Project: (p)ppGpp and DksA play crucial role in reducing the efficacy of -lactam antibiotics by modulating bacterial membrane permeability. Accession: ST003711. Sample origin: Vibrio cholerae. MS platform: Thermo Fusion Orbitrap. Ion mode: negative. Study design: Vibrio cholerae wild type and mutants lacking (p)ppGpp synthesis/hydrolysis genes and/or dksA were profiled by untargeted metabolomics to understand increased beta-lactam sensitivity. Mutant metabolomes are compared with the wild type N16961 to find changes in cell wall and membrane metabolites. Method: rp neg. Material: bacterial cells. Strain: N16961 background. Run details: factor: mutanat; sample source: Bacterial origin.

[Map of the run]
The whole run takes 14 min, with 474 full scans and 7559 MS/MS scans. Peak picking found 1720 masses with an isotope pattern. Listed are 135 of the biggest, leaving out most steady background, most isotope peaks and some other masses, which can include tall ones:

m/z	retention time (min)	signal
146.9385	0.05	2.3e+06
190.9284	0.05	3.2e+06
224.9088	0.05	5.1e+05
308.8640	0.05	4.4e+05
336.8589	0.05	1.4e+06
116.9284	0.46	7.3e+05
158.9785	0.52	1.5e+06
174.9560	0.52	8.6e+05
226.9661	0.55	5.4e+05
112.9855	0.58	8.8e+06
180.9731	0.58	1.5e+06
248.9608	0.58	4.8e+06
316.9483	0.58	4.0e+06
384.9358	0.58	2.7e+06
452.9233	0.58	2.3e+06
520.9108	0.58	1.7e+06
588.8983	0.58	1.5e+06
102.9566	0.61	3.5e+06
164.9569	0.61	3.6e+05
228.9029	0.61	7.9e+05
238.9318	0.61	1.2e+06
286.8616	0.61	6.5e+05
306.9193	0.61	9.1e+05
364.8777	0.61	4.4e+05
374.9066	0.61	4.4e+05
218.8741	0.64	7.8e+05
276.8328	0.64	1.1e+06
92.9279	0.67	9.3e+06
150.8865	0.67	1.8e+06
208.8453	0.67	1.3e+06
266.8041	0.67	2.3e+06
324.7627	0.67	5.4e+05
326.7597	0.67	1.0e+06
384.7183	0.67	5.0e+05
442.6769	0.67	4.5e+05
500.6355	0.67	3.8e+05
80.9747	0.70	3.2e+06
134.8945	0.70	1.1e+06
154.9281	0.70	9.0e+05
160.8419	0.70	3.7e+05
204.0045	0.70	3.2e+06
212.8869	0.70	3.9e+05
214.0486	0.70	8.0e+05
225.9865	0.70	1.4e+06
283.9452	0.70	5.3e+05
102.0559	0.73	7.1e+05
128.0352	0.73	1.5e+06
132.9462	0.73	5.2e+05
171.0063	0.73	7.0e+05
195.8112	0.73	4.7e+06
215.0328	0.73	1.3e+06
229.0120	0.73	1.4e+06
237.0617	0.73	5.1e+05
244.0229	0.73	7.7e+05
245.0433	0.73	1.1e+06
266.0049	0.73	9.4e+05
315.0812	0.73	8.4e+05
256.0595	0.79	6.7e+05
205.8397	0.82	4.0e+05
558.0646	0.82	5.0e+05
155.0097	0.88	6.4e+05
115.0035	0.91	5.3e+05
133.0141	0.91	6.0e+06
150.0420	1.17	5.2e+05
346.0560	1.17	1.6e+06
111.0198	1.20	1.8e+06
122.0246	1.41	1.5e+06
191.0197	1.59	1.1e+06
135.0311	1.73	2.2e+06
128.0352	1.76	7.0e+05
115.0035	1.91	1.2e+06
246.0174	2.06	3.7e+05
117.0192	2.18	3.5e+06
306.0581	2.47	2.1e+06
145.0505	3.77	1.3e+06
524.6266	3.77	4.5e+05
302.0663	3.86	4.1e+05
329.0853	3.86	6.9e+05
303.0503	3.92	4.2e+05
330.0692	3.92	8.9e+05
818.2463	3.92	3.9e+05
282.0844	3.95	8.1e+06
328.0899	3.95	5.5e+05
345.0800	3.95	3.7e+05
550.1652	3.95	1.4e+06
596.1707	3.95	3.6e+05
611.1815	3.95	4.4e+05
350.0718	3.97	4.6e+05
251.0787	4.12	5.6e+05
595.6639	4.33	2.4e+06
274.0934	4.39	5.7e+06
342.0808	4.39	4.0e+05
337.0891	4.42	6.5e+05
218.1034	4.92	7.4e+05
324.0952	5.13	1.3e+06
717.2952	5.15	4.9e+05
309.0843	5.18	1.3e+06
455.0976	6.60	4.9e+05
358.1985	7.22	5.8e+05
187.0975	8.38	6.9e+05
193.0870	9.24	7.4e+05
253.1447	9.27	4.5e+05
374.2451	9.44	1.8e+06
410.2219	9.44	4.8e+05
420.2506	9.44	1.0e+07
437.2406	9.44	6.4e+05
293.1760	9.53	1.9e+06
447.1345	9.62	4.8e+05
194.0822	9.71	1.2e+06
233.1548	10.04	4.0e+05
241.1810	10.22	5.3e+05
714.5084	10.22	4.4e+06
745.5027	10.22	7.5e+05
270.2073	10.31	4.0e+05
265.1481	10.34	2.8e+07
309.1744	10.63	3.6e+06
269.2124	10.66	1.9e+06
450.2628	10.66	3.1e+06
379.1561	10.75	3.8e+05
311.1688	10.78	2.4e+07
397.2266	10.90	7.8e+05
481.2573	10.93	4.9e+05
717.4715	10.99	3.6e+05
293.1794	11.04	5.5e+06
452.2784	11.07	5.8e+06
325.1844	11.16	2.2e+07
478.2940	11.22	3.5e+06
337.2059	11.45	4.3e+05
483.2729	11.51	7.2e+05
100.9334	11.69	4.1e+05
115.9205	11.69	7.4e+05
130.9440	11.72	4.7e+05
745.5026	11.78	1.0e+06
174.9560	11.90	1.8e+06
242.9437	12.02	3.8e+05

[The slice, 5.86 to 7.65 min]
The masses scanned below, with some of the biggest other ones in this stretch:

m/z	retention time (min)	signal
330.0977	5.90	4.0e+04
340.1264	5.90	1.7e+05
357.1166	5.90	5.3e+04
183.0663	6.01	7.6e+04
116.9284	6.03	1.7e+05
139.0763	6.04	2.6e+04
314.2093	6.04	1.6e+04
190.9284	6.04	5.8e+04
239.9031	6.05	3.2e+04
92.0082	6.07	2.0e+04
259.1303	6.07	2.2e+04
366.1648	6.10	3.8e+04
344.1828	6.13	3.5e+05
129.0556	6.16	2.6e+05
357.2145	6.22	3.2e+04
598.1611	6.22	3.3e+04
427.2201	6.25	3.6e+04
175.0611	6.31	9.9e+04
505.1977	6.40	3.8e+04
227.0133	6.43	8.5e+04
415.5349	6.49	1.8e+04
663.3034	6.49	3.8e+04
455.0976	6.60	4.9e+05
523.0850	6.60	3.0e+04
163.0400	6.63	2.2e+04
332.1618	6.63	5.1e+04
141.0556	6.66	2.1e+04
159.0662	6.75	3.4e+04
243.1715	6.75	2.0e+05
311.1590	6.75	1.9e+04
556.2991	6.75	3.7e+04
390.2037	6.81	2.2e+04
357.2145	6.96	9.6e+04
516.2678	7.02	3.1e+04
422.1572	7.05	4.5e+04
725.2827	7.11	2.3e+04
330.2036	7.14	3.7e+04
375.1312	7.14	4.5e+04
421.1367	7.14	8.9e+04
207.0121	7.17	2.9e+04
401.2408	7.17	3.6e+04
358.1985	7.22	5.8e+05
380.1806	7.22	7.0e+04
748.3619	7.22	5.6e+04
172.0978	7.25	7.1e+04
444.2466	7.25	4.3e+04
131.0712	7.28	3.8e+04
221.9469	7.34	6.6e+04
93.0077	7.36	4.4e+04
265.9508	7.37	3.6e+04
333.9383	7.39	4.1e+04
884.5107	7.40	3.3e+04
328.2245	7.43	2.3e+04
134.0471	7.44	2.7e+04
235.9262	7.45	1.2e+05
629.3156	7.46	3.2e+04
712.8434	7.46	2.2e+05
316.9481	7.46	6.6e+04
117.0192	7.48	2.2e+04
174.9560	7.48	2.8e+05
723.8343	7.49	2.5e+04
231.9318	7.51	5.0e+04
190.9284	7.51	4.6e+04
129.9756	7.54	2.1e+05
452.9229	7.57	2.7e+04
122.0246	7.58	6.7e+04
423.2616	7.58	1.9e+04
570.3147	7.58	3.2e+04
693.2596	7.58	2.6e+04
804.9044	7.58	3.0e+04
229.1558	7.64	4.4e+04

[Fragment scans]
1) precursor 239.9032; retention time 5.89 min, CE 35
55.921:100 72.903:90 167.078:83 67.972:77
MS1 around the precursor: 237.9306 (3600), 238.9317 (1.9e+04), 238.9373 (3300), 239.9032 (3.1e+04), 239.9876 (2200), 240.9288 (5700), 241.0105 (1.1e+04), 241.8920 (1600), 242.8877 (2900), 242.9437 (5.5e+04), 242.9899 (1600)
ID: Reads as inorganic or metal-containing ion.

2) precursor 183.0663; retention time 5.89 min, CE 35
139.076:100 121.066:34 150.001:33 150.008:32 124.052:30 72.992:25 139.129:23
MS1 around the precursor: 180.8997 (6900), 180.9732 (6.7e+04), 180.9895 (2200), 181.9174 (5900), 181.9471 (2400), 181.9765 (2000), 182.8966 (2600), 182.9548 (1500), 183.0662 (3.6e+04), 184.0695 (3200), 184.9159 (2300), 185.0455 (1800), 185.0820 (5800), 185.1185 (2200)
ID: Likely formula C9H12O4 ([M-H]-, ion C9H11O4-).
Peak formulas, by exact mass:
- m/z 139.076 C8H11O2- (CO2 lost)
- m/z 124.052 C7H8O2-•
- m/z 121.066 C8H9O- (CH2O3 lost)

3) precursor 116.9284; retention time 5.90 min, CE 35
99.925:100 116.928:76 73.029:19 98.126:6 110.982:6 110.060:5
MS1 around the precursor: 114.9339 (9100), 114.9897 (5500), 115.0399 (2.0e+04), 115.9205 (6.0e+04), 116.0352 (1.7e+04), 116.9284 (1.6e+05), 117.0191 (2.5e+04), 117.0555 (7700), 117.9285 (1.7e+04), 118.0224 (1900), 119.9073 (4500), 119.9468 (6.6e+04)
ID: Reads as inorganic or metal-containing ion. This scan alone may not settle the call.

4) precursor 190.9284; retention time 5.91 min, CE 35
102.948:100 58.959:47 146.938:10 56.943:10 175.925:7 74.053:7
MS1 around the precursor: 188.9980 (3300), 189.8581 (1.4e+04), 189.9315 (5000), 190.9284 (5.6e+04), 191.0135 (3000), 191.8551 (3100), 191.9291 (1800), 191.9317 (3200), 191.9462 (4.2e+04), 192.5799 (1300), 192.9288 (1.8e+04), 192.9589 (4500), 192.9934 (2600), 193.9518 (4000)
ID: Reads as inorganic or metal-containing ion.

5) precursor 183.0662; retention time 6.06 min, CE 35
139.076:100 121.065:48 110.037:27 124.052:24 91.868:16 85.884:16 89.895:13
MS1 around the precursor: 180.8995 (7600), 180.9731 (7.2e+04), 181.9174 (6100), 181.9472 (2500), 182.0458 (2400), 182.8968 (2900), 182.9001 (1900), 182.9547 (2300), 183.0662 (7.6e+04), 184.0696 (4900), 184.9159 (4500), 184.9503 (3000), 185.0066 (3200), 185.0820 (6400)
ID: Likely formula C9H12O4 ([M-H]-, ion C9H11O4-).
Peak formulas, by exact mass:
- m/z 139.076 C8H11O2- (CO2 lost)
- m/z 124.052 C7H8O2-•
- m/z 121.065 C8H9O- (CH2O3 lost)
- m/z 110.037 C6H6O2-•

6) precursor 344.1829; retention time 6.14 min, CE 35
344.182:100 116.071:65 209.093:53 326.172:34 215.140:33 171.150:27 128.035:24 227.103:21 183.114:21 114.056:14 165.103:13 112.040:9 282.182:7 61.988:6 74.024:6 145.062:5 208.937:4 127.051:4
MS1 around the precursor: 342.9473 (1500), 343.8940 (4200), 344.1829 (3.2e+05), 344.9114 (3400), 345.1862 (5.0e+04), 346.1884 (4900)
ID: Likely formula C15H27N3O6 ([M-H]-, ion C15H26N3O6-). Likely class: Carboxylic acids and derivatives.
Peak formulas, by exact mass:
- m/z 344.182 C15H26N3O6- (precursor)
- m/z 326.172 C15H24N3O5- (H2O lost)
- m/z 282.182 C14H24N3O3- (CH2O3 lost)
- m/z 227.103 C10H15N2O4-
- m/z 215.140 C10H19N2O3-
- m/z 209.093 C10H13N2O3-
- m/z 183.114 C9H15N2O2-
- m/z 171.150 C9H19N2O-
- m/z 165.103 C9H13N2O-
- m/z 145.062 C5H9N2O3-
- m/z 128.035 C5H6NO3-
- m/z 127.051 C5H7N2O2-
- m/z 116.071 C5H10NO2-
- m/z 114.056 C5H8NO2-
- m/z 112.040 C5H6NO2-
- m/z 74.024 C2H4NO2-

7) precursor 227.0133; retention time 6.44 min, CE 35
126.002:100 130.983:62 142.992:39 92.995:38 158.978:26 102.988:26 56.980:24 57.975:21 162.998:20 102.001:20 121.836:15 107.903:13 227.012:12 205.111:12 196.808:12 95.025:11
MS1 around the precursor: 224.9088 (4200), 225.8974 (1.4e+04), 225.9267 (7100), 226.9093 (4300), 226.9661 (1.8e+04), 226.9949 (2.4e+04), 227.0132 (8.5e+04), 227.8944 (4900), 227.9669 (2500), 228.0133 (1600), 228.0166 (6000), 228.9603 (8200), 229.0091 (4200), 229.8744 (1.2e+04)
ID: Losses from the precursor: CH2O2 + H2O to 162.998.

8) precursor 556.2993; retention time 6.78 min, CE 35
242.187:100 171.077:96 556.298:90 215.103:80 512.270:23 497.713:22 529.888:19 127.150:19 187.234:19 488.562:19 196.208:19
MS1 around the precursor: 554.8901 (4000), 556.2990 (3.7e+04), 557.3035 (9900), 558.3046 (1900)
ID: Not annotated.

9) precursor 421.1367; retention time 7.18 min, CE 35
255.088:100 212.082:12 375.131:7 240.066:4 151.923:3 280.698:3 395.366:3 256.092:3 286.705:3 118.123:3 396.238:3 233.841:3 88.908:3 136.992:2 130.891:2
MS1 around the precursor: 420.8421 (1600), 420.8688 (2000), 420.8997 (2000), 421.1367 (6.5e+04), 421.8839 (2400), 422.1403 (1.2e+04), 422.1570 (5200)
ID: The ion is C18H21N4O8-. Likely class: Pteridines and derivatives.
Peak formulas, by exact mass:
- m/z 375.131 C17H19N4O6- (CH2O2 lost)
- m/z 255.088 C13H11N4O2-
- m/z 212.082 C12H10N3O-

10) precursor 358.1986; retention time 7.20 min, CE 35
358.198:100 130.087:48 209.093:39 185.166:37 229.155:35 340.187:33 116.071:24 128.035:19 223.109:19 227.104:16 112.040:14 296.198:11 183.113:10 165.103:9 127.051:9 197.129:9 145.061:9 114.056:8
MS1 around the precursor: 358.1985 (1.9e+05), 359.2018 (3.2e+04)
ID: Likely formula C16H29N3O6 ([M-H]-, ion C16H28N3O6-). Likely class: Carboxylic acids and derivatives.
Ranked candidates for C16H29N3O6 [M-H]-:
- Glu-Val-Ile, CCC(C)C(NC(=O)C(NC(=O)C(N)CCC(=O)O)C(C)C)C(=O)O, p=0.10
- Glu-Val-Leu, CC(C)CC(NC(=O)C(NC(=O)C(N)CCC(=O)O)C(C)C)C(=O)O, p=0.10
- not listed, p=0.80
Peak formulas, by exact mass:
- m/z 358.198 C16H28N3O6- (precursor)
- m/z 340.187 C16H26N3O5- (H2O lost)
- m/z 296.198 C15H26N3O3- (CH2O3 lost)
- m/z 229.155 C11H21N2O3-
- m/z 227.104 C10H15N2O4-
- m/z 223.109 C11H15N2O3-
- m/z 209.093 C10H13N2O3-
- m/z 197.129 C10H17N2O2-
- m/z 185.166 C10H21N2O-
- m/z 183.113 C9H15N2O2-
- m/z 165.103 C9H13N2O-
- m/z 145.061 C5H9N2O3-
- m/z 130.087 C6H12NO2-
- m/z 128.035 C5H6NO3-
- m/z 127.051 C5H7N2O2-
- m/z 116.071 C5H10NO2-
- m/z 114.056 C5H8NO2-
- m/z 112.040 C5H6NO2-

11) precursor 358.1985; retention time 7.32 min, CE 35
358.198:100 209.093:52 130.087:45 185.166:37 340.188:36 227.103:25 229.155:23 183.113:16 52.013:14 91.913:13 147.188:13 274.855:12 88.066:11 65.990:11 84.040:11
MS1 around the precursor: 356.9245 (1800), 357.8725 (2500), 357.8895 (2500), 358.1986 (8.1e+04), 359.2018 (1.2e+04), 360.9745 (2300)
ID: Tentative composition C16H28N3O6-.
Ranked candidates for C16H29N3O6 [M-H]-:
- Asp-Ile-Leu, CCC(C)C(NC(=O)C(N)CC(=O)O)C(=O)NC(CC(C)C)C(=O)O, p=0.13
- Glu-Val-Leu, CC(C)CC(NC(=O)C(NC(=O)C(N)CCC(=O)O)C(C)C)C(=O)O, p=0.09
- Asp-Ile-Ile, CCC(C)C(NC(=O)C(NC(=O)C(N)CC(=O)O)C(C)CC)C(=O)O, p=0.07
- Val-Glu-Leu, CC(C)CC(NC(=O)C(CCC(=O)O)NC(=O)C(N)C(C)C)C(=O)O, p=0.05
- Glu-Val-Ile, CCC(C)C(NC(=O)C(NC(=O)C(N)CCC(=O)O)C(C)C)C(=O)O, p=0.05
- not listed, p=0.61
Peak formulas, by exact mass:
- m/z 358.198 C16H28N3O6- (precursor)
- m/z 340.188 C16H26N3O5- (H2O lost)
- m/z 229.155 C11H21N2O3-
- m/z 227.103 C10H15N2O4-
- m/z 209.093 C10H13N2O3-
- m/z 185.166 C10H21N2O-
- m/z 183.113 C9H15N2O2-
- m/z 130.087 C6H12NO2-

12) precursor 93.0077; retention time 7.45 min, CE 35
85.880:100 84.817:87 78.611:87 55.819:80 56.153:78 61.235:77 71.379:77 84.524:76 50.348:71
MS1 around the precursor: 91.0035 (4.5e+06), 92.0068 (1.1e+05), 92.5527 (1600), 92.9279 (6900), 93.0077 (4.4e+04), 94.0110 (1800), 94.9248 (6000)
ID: Reads as inorganic or metal-containing ion. This scan alone may not settle the call.

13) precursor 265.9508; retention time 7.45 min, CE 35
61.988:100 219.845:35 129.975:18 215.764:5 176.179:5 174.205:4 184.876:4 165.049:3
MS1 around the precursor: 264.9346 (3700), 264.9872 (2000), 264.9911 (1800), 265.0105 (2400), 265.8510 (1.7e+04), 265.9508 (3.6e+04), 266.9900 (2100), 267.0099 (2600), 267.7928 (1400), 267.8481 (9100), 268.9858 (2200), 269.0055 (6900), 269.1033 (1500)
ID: Probably not a sample metabolite as such: salt cluster ion, C3H3NO9Na3-.

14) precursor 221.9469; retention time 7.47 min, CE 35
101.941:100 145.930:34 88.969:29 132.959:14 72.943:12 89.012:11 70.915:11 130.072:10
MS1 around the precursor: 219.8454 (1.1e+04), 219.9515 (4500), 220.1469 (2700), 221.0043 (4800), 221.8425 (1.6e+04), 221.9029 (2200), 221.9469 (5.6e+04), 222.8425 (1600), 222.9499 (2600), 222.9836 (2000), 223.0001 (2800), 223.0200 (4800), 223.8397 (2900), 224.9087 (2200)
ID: Reads as inorganic or metal-containing ion.

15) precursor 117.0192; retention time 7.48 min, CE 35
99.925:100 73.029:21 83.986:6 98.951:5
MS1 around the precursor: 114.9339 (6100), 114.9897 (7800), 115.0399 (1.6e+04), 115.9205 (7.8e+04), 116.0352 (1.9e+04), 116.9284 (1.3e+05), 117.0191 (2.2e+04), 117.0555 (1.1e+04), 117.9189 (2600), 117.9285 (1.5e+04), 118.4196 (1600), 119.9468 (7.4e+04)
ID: Reads as inorganic or metal-containing ion. The spectrum may be mixed.

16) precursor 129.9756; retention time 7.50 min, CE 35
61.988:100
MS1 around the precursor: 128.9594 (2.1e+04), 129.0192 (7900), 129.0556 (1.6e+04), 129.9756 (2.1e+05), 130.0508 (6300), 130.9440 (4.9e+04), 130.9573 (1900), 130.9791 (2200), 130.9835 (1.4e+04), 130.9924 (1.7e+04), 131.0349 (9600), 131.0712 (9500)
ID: Reads as inorganic or metal-containing ion. This scan alone may not settle the call.

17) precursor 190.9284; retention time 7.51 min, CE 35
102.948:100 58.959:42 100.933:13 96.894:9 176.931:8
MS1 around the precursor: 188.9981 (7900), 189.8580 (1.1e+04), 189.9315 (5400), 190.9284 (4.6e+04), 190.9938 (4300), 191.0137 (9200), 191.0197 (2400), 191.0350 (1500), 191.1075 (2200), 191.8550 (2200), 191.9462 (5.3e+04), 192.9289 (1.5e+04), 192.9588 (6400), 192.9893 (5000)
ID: Reads as inorganic or metal-containing ion. This scan alone may not settle the call.

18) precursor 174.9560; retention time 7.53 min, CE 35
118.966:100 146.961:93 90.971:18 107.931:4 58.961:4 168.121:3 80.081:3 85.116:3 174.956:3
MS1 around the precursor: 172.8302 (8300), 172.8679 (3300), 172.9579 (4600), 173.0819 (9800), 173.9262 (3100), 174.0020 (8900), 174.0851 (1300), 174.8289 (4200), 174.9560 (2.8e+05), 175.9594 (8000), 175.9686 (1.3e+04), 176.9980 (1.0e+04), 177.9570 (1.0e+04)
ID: Probably not a sample metabolite as such: calcium adduct ion, CaC3H3O6-.

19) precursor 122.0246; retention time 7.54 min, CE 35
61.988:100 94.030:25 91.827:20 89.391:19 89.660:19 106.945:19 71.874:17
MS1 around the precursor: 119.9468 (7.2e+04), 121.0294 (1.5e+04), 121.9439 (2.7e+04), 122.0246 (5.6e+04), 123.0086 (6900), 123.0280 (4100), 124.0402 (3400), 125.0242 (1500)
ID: Tentative composition C6H4NO2-. This scan alone may not settle the call. Some main peaks are unassigned, so the spectrum may be mixed.

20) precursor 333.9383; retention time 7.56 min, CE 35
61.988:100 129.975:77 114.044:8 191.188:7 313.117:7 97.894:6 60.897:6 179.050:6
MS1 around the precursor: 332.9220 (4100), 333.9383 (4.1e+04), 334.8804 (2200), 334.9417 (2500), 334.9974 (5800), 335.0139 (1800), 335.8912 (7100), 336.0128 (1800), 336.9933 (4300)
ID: Probably not a sample metabolite as such: salt cluster ion, C4NO7F6Na2-. This scan alone may not settle the call.

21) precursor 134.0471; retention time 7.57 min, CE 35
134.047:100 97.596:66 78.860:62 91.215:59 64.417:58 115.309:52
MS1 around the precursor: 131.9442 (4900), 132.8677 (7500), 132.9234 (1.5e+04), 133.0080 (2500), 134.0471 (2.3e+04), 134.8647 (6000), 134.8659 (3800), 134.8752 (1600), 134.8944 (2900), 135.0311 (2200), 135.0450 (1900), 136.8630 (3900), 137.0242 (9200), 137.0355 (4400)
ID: Tentative composition C5H4N5-. This scan alone may not settle the call. Some main peaks are unassigned, so the spectrum may be mixed.

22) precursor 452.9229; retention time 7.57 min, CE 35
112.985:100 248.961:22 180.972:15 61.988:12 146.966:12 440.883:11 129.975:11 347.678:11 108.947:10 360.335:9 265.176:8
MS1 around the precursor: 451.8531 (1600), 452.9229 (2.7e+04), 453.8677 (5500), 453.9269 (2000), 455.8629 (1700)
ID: Reads as inorganic or metal-containing ion.

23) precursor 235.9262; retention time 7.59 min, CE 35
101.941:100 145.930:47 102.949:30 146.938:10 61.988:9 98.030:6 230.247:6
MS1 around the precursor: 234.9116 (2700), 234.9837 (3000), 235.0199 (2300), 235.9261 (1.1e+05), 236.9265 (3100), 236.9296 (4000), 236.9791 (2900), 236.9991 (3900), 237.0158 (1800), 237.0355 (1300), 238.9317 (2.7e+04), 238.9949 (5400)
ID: Reads as inorganic or metal-containing ion.

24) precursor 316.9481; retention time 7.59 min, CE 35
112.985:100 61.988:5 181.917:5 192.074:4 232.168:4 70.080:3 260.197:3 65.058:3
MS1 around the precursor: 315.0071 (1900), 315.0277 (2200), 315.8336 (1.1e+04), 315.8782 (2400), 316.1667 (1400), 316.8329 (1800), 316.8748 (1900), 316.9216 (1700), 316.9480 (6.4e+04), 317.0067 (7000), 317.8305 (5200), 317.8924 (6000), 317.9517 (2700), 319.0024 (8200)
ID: Reads as inorganic or metal-containing ion. This scan alone may not settle the call.

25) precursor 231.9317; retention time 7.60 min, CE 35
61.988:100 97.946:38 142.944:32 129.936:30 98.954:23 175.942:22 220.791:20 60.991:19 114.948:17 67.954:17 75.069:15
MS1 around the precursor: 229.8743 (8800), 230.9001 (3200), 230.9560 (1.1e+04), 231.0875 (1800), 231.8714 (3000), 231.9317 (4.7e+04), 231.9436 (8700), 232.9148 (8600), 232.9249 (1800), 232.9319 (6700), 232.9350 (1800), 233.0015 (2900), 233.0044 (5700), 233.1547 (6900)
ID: Reads as inorganic or metal-containing ion.

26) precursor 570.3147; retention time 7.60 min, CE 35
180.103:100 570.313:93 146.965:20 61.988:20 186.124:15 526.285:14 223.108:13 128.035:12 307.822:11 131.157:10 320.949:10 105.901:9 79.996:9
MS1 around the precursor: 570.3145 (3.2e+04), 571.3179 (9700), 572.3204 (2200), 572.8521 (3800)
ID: No annotation.

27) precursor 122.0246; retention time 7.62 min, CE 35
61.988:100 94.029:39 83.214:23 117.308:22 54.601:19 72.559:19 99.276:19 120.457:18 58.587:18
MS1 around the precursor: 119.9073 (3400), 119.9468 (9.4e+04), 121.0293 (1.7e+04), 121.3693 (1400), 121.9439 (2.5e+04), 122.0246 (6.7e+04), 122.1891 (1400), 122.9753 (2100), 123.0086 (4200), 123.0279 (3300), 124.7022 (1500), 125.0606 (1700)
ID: Tentative composition C6H4NO2-. Some main peaks are unassigned, so the spectrum may be mixed.

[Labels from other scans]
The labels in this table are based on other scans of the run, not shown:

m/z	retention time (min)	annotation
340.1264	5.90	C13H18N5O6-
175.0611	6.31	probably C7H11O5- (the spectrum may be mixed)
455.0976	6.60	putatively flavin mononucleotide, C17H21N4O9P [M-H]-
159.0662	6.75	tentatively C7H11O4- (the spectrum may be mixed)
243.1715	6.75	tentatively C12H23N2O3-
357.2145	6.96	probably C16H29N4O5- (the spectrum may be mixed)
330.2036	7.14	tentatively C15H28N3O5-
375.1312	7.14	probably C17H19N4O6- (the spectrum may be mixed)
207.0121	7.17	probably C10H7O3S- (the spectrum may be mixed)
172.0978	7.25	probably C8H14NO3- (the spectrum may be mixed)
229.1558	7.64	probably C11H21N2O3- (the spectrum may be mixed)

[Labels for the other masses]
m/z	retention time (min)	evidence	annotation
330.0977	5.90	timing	probably [M+Cl]- of the molecule that gives 340.1264 (C12H17N5O4)
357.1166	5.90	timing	probably [M+NO3]- of the molecule that gives 340.1264 (C12H17N5O4)
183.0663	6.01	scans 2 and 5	probably C9H12O4 [M-H]-
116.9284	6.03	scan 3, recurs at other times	probably an inorganic or metal-containing ion (perhaps background, or a peak's tail)
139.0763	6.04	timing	probably an in-source fragment of the molecule that gives 183.0663 (C9H12O4)
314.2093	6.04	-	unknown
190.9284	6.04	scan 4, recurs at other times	probably an inorganic or metal-containing ion (perhaps background, or a peak's tail)
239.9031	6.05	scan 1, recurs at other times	probably an inorganic or metal-containing ion (perhaps background, or a peak's tail)
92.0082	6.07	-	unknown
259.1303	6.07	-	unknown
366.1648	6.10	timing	probably [M+Na-2H]- of the molecule that gives 344.1828 (C15H27N3O6)
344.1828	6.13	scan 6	probably C15H27N3O6 [M-H]-
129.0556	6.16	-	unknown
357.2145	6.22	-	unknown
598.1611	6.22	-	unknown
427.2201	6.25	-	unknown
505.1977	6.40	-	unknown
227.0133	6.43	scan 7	unknown
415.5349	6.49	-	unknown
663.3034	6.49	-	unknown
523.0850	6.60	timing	probably [M-H+HCOONa]- of the molecule that gives 455.0976 (putatively flavin mononucleotide)
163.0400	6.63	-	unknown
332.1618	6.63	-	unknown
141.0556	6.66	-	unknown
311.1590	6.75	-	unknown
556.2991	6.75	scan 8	unknown
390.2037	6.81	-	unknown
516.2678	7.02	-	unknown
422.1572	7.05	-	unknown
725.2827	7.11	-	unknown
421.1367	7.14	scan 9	C18H21N4O8-
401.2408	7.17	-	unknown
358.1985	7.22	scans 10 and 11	probably C16H29N3O6 [M-H]-
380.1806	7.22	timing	probably [M+Na-2H]- of the molecule that gives 358.1985 (C16H29N3O6)
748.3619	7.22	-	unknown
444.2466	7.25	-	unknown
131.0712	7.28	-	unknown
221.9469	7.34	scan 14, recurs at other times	probably an inorganic or metal-containing ion (perhaps background, or a peak's tail)
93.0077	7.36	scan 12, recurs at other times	probably an inorganic or metal-containing ion (perhaps background, or a peak's tail)
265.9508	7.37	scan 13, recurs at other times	probably a salt cluster ion (perhaps background, or a peak's tail)
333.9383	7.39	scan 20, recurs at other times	probably a salt cluster ion (perhaps background, or a peak's tail)
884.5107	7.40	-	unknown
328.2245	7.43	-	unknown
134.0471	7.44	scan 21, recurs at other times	tentatively C5H4N5- (the spectrum may be mixed) (perhaps background, or a peak's tail)
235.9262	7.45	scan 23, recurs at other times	probably an inorganic or metal-containing ion (perhaps background, or a peak's tail)
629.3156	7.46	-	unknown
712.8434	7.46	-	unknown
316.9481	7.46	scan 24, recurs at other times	probably an inorganic or metal-containing ion (perhaps background, or a peak's tail)
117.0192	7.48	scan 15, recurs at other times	probably an inorganic or metal-containing ion (perhaps background, or a peak's tail)
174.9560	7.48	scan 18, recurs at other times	probably a calcium adduct ion (perhaps background, or a peak's tail)
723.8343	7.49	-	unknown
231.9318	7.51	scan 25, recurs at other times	probably an inorganic or metal-containing ion (perhaps background, or a peak's tail)
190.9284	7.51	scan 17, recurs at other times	probably an inorganic or metal-containing ion (perhaps background, or a peak's tail)
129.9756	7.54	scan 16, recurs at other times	probably an inorganic or metal-containing ion (perhaps background, or a peak's tail)
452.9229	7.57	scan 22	probably an inorganic or metal-containing ion
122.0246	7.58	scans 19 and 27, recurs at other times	tentatively C6H4NO2- (the spectrum may be mixed) (perhaps background, or a peak's tail)
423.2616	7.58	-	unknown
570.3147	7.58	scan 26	unknown
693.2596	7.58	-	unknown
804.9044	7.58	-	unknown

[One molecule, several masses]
- At 5.90 min, 3 masses probably come from one molecule, C12H17N5O4: 340.1264 [M+HCOO]-, 330.0977 [M+Cl]- and 357.1166 [M+NO3]-.
- At 6.01 min, 2 masses probably come from one molecule, C9H12O4: 183.0663 [M-H]- and 139.0763 fragment.
- At 6.13 min, 2 masses probably come from one molecule, C15H27N3O6: 344.1828 [M-H]- and 366.1648 [M+Na-2H]-.
- At 6.60 min, 2 masses probably come from one molecule, putatively flavin mononucleotide (C17H21N4O9P): 455.0976 [M-H]- and 523.0850 [M-H+HCOONa]-.
- At 7.22 min, 2 masses probably come from one molecule, C16H29N3O6: 358.1985 [M-H]- and 380.1806 [M+Na-2H]-.